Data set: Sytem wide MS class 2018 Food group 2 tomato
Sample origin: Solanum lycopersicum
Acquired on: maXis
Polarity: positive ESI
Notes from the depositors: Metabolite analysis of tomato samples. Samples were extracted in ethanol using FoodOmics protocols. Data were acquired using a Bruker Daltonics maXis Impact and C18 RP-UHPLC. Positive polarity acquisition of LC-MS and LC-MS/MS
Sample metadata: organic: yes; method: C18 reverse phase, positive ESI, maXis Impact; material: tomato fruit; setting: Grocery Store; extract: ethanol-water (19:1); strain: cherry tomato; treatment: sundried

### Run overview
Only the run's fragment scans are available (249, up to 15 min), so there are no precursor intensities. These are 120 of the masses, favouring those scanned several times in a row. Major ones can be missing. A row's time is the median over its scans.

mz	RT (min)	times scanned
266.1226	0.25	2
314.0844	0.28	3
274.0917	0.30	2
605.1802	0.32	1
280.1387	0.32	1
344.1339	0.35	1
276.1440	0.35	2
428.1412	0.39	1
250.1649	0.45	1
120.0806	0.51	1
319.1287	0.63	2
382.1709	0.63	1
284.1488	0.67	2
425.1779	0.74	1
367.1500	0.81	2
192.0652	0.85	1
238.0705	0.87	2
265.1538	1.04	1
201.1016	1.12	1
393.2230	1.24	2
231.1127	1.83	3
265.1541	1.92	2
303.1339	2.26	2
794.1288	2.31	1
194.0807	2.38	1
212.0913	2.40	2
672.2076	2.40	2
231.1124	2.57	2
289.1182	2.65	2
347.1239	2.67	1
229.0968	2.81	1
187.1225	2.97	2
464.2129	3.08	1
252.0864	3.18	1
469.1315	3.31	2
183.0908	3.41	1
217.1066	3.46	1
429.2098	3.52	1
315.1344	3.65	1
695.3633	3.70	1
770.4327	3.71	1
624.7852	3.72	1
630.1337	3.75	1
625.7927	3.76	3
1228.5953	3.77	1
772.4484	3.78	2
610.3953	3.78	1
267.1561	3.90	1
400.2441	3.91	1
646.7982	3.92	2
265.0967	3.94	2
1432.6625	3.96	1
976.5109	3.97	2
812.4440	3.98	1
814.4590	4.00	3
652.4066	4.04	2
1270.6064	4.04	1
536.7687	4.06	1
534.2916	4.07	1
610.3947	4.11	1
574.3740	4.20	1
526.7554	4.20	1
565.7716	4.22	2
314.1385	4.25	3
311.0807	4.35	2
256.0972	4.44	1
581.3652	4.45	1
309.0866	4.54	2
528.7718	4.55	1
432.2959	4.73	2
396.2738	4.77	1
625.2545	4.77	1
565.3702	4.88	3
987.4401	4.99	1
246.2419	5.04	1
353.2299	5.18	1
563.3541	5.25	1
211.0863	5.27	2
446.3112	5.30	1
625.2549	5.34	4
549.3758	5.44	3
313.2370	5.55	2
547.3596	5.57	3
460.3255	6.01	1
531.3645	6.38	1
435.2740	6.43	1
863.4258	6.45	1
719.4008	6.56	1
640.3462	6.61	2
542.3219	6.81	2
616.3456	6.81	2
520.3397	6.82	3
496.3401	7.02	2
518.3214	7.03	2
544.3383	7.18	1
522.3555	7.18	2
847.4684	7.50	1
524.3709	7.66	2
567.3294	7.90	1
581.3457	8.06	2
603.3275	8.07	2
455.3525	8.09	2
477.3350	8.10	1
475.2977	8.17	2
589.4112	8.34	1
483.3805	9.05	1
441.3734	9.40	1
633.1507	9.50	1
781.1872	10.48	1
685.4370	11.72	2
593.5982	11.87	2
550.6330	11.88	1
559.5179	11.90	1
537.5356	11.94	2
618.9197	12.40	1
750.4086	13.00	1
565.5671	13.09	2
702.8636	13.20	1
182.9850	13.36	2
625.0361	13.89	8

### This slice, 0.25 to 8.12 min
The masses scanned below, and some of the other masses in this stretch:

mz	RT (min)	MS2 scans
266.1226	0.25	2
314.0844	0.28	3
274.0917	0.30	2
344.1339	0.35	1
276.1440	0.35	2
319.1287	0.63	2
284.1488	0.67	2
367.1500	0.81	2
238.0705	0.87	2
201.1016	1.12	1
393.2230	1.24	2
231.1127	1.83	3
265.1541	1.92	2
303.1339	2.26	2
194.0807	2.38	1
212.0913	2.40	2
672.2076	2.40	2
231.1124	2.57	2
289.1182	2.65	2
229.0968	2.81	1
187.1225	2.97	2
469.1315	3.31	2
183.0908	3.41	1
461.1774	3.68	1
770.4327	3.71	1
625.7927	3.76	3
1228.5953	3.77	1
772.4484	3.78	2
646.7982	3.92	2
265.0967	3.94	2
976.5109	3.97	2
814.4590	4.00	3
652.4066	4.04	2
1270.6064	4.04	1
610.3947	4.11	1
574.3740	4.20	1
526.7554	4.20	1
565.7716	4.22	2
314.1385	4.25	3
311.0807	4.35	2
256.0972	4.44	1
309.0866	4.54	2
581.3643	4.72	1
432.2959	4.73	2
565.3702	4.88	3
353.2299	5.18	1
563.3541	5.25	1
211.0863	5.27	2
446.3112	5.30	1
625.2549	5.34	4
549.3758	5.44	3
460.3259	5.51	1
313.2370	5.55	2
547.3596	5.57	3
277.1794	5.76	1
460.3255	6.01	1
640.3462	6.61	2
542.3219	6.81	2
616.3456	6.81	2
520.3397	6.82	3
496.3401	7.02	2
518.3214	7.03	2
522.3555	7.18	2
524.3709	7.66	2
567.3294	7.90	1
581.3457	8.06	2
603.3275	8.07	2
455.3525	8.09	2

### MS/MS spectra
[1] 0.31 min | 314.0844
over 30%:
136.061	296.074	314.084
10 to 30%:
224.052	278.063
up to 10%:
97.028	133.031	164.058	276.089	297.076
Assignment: Losses from the precursor: H2O to 296.074, 2 H2O to 278.063. Peaks explained: 296.074 C11H15NNaO7+, 224.052 C8H11NNaO5+. Best ion formula, uncertain: C11H17NNaO8+.
Candidates for C11H17NO8 [M+Na]+, with the chance of each:
0.08 N-Fructosyl pyroglutamate, O=C(O)C1CCC(=O)N1CC1(O)OC(CO)C(O)C1O
0.07 O=C(O)C1CCC(=O)N1CC1(O)OCC(O)C(O)C1O
0.03 O=C(CN1C(=O)CCC1C(=O)O)C(O)C(O)C(O)CO
0.03 O=C(O)C1CCC(=O)N1C1(CO)OC(CO)C(O)C1O
0.79 other

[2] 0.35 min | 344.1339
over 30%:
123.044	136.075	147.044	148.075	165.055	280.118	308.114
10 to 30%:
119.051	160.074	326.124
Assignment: Losses from the precursor: H2O to 326.124, 2 H2O to 308.114, CH2O2 + H2O to 280.118. [M+H]+ of C15H21NO8; probably N-Fructosyl tyrosine, O=C(O)C(Cc1ccc(O)cc1)NCC1(O)OC(CO)C(O)C1O or a near isomer. Class: Carboxylic acids and derivatives.
Candidates for C15H21NO8 [M+H]+, with the chance of each:
0.16 N-(1-deoxy-fructopyranos-1-yl)-tyrosine betaine, O=C(O)C(Cc1ccc(O)cc1)NCC1(O)OCC(O)C(O)C1O
0.16 N-Fructosyl tyrosine, O=C(O)C(Cc1ccc(O)cc1)NCC1(O)OC(CO)C(O)C1O
0.04 O=C(O)C(Cc1ccc(O)cc1)NCC(=O)C(O)C(O)C(O)CO
0.64 other

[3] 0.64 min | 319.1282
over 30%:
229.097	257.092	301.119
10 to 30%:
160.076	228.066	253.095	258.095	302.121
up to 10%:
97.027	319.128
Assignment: Peaks explained: 301.119 C16H17N2O4+, 257.092 C14H13N2O3+, 253.095 C15H13N2O2+, 229.097 C13H13N2O2+. Likely formula C16H18N2O5 ([M+H]+, ion C16H19N2O5+).

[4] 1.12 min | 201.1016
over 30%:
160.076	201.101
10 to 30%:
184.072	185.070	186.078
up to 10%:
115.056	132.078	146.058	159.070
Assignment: Tentative formulas, best first: C12H13N2O+, score 0.93. If right, neutral C12H12N2O, [M+H]+. Under C12H13N2O+: fragment formulas: 185.070 C11H9N2O+, 160.076 C10H10NO+. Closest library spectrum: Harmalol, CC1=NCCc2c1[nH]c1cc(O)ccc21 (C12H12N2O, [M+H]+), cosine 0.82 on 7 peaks; too weak to name it.

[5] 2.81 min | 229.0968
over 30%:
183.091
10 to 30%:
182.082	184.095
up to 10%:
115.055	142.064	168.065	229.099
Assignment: Losses from the precursor: CH2O2 to 183.091. Assigned ions: 183.091 C12H11N2+, 142.064 C10H8N+, 115.055 C9H7+. Likely CC1=NC(C(=O)O)Cc2c1[nH]c1ccccc21 (C13H12N2O2, [M+H]+).
Candidates for C13H12N2O2 [M+H]+, with the chance of each:
0.72 CC1=NC(C(=O)O)Cc2c1[nH]c1ccccc21
0.28 other

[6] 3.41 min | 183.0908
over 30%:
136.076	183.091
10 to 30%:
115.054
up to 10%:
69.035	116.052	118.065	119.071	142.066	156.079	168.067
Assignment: Losses from the precursor: HCN to 156.079. Assigned ions: 142.066 C10H8N+, 118.065 C8H8N+, 115.054 C9H7+. The ion is C12H11N2+.

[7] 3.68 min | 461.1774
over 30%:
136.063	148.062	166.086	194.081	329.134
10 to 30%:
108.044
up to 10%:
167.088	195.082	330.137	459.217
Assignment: Losses from the precursor: C5H8O4 to 329.134. Tentative formulas, best first: C23H30ClN4O2S+, score 0.09. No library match.

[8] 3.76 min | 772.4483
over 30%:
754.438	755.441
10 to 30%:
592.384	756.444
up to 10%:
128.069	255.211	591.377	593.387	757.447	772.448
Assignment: Losses from the precursor: H2O to 754.438, C6H12O6 to 592.384. Fragment formulas: 754.438 C39H64NO13+, 592.384 C33H54NO8+. Likely formula C39H65NO14 ([M+H]+, ion C39H66NO14+).

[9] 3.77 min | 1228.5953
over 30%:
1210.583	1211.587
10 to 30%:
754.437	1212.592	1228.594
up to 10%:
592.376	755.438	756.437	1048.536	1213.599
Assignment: Losses from the precursor: H2O to 1210.583. Likely formula C56H93NO28 ([M+H]+, ion C56H94NO28+). Class: Steroids and steroid derivatives.

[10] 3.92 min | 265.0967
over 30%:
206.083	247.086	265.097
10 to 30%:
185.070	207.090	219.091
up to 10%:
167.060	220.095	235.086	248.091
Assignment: Losses from the precursor: H2O to 247.086, CH2O2 to 219.091. Assigned ions: 247.086 C16H11N2O+, 219.091 C15H11N2+. Likely Perlolyrine, OCc1ccc(-c2nccc3c2[nH]c2ccccc23)o1 (C16H12N2O2, [M+H]+).
Candidates for C16H12N2O2 [M+H]+, with the chance of each:
0.74 Perlolyrine, OCc1ccc(-c2nccc3c2[nH]c2ccccc23)o1
0.26 other

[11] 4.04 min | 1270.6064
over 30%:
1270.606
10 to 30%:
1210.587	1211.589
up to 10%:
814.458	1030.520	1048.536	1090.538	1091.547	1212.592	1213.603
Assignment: Losses from the precursor: C2H4O2 to 1210.587, C6H12O6 to 1090.538. Fragments: 1210.587 C56H92NO27+, 1090.538 C52H84NO23+. Likely formula C58H95NO29 ([M+H]+, ion C58H96NO29+). Class: Steroids and steroid derivatives.
Candidates for C58H95NO29 [M+H]+, with the chance of each:
0.47 Esculeoside A, CC(=O)OC1CC(COC2OC(CO)C(O)C(O)C2O)CNC12OC1CC3C4CCC5CC(OC6OC(CO)C(OC7OC(CO)C(O)C(OC8OCC(O)C(O)C8O)C7OC7OC(CO)C(O)C(O)C7O)C(O)C6O)CCC5(C)C4CCC3(C)C1C2C
0.09 CC(=O)OC1C(OC2OC(CO)C(O)C(O)C2O)C(C)CNC12OC1CC3C4CCC5CC(OC6OC(CO)C(OC7OC(CO)C(O)C(OC8OCC(O)C(O)C8O)C7OC7OC(CO)C(O)C(O)C7O)C(O)C6O)CCC5(C)C4CCC3(C)C1C2C
0.09 CC(=O)OC1CC(COC2OC(CO)C(O)C(O)C2O)CNC12OC1CC3C4CCC5CC(OC6OC(CO)C(OC7OC(CO)C(OC8OCC(O)C(O)C8O)C(O)C7OC7OC(CO)C(O)C(O)C7O)C(O)C6O)CCC5(C)C4CCC3(C)C1C2C
0.06 CC(=O)OC1CC(COC2OC(CO)C(O)C(O)C2O)CNC12OC1CC3C4CCC5CC(OC6OC(CO)C(OC7OC(CO)C(O)C(O)C7OC7OC(CO)C(O)C(OC8OCC(O)C(O)C8O)C7O)C(O)C6O)CCC5(C)C4CCC3(C)C1C2C
0.29 other

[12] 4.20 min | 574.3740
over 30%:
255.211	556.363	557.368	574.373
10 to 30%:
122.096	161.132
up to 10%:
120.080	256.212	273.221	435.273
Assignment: Losses from the precursor: H2O to 556.363. Fragments with one fitting formula: 161.132 C12H17+, 122.096 C8H12N+. Formula: undetermined. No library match.

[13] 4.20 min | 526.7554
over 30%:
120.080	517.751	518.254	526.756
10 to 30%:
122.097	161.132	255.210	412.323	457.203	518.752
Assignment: Fragments with one fitting formula: 161.132 C12H17+, 122.097 C8H12N+, 120.080 C8H10N+. Often a marker: 120.080 (phenylalanine immonium); isomers are possible. Formula: undetermined. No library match.

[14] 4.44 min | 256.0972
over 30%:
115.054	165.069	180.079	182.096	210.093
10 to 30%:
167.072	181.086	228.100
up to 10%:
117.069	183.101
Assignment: Losses from the precursor: C2H2O3 to 182.096. Assigned product ions: 182.096 C13H12N+, 165.069 C13H9+. Tentatively O=Cc1ccc2n1C(Cc1ccccc1)C(=O)OC2 (C15H13NO3, [M+H]+).
Candidates for C15H13NO3 [M+H]+, with the chance of each:
0.63 O=Cc1ccc2n1C(Cc1ccccc1)C(=O)OC2
0.04 O=C(O)Cc1cc2c([nH]1)C(=O)c1ccccc1CC2
0.33 other

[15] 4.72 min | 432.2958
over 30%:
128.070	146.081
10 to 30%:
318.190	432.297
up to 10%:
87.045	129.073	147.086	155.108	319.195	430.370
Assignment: Assigned ions: 318.190 C15H28NO6+, 146.081 C6H12NO3+, 128.070 C6H10NO2+. Best ion formula, uncertain: C22H42NO7+.

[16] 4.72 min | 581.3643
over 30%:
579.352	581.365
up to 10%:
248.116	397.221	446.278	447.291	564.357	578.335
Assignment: Tentative formulas, best first: C30H54NaO9+, score 0.13. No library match.

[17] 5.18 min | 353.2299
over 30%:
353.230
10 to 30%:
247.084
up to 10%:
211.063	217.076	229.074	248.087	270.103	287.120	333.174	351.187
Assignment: Formula: undetermined. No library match.

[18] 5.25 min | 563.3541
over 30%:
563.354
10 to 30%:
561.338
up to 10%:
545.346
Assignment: Likely formula C30H52O8 ([M+Na]+, ion C30H52NaO8+).

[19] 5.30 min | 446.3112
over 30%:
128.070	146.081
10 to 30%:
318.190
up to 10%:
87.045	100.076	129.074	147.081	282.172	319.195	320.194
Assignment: Best ion formula, uncertain: C23H44NO7+.

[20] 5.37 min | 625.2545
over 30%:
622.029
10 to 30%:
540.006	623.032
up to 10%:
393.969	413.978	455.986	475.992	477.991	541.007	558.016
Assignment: Best ion formula, uncertain: C36H37N2O8+. Much of the strong signal is not assigned to this ion.

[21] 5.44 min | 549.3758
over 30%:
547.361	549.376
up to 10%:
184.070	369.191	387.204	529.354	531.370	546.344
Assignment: Tentative formulas, best first: C32H53O7+, score 0.11. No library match.

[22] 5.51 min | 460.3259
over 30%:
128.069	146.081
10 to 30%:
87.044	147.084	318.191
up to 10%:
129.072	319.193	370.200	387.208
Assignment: Fragments with one fitting formula: 146.081 C6H12NO3+, 87.044 C4H7O2+. Formula: undetermined. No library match.

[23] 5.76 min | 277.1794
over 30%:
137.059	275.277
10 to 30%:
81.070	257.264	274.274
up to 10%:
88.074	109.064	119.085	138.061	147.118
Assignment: Best ion formula, uncertain: C17H25O3+. The call may need more than this one scan.
Candidates for C17H24O3 [M+H]+, with the chance of each:
0.43 13-Keto-8(14)-Podocarpen-18-oic acid, CC1(C(=O)O)CCCC2(C)C3CCC(=O)C=C3CCC12
0.57 other

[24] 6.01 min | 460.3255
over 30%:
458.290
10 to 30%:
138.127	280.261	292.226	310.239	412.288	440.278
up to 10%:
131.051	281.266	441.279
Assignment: Losses from the precursor: C6H12O6 to 280.261. Fragments with one fitting formula: 138.127 C9H16N+. Formula: undetermined. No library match.

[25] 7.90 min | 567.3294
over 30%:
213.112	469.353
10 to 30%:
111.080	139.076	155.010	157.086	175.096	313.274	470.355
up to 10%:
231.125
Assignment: Losses from the precursor: H3PO4 to 469.353. Formula: undetermined. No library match.

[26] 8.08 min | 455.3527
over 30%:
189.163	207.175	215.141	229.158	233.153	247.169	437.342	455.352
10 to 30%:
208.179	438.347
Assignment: Losses from the precursor: H2O to 437.342. Best ion formula, uncertain: C30H47O3+.
Candidates for C30H46O3 [M+H]+, with the chance of each:
0.14 Abruslactone A, CC12CC(OC1=O)C1(C)CCC3(C)C(=CCC4C5(C)CCC(O)C(C)(C)C5CCC43C)C1C2
0.86 other

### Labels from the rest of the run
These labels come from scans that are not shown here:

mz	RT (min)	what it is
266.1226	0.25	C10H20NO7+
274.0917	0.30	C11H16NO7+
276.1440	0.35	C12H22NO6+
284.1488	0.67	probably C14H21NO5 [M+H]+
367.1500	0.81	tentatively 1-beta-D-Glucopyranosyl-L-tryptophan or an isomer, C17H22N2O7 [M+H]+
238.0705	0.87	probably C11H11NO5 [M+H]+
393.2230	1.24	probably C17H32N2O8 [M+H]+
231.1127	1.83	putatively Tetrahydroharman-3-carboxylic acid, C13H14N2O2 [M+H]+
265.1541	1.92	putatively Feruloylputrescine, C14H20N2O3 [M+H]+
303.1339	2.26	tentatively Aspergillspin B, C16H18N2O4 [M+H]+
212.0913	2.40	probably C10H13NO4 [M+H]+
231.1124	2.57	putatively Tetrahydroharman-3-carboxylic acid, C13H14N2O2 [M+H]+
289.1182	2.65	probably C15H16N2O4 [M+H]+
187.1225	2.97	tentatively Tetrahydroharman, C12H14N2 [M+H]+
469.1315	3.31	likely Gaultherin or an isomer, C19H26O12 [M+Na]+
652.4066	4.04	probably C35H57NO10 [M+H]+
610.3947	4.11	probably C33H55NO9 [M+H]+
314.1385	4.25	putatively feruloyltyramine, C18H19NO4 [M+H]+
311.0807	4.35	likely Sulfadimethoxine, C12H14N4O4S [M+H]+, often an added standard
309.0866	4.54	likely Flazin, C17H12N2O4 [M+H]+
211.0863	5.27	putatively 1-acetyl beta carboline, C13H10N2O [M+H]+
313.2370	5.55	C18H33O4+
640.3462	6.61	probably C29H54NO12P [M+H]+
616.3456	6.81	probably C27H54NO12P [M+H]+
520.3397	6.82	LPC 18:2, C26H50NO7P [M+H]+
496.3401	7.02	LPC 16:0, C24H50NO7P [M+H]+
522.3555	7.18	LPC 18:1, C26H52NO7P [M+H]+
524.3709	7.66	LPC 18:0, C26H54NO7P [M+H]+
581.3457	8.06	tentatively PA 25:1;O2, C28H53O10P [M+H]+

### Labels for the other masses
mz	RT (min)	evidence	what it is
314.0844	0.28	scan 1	tentatively C11H17NNaO8+
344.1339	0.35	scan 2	likely N-Fructosyl tyrosine or an isomer, C15H21NO8 [M+H]+
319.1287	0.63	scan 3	probably C16H18N2O5 [M+H]+
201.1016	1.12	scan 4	unlabelled
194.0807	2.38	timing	probably [M+H-H2O]+ of the molecule that gives 212.0913 (C10H13NO4)
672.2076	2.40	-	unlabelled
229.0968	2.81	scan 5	likely CC1=NC(C(=O)O)Cc2c1[nH]c1ccccc21, C13H12N2O2 [M+H]+
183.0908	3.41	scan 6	probably C12H11N2+
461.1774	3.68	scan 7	unlabelled
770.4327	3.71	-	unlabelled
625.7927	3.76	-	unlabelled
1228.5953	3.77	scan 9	probably C56H93NO28 [M+H]+
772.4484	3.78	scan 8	probably C39H65NO14 [M+H]+
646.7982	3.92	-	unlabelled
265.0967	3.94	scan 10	likely Perlolyrine, C16H12N2O2 [M+H]+
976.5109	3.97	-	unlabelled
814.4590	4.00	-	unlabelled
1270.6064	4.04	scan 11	probably C58H95NO29 [M+H]+
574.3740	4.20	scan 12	unlabelled
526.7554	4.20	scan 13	unlabelled
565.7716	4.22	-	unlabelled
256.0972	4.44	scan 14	tentatively O=Cc1ccc2n1C(Cc1ccccc1)C(=O)OC2, C15H13NO3 [M+H]+
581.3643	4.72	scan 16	unlabelled
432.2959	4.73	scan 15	tentatively C22H42NO7+
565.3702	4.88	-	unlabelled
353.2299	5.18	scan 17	unlabelled
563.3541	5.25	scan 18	probably C30H52O8 [M+Na]+
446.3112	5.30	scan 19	tentatively C23H44NO7+
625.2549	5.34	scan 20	tentatively C36H37N2O8+ (the spectrum may be mixed)
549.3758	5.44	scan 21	unlabelled
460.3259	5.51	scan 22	unlabelled
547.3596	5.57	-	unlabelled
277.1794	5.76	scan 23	tentatively C17H25O3+
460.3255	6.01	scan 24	unlabelled
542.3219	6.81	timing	probably [M+Na]+ of the molecule that gives 520.3397 (LPC 18:2)
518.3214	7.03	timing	probably [M+Na]+ of the molecule that gives 496.3401 (LPC 16:0)
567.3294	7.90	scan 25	unlabelled
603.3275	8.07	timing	probably [M+Na]+ of the molecule that gives 581.3457 (tentatively PA 25:1;O2)
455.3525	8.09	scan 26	tentatively C30H47O3+

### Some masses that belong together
- At 2.40 min, 2 masses probably come from one molecule, C10H13NO4: 212.0913 [M+H]+ and 194.0807 [M+H-H2O]+.
- At 6.82 min, 2 masses probably come from one molecule, LPC 18:2 (C26H50NO7P): 520.3397 [M+H]+ and 542.3219 [M+Na]+.
- At 7.02 min, 2 masses probably come from one molecule, LPC 16:0 (C24H50NO7P): 496.3401 [M+H]+ and 518.3214 [M+Na]+.
- At 8.06 min, 2 masses probably come from one molecule, tentatively PA 25:1;O2 (C28H53O10P): 581.3457 [M+H]+ and 603.3275 [M+Na]+.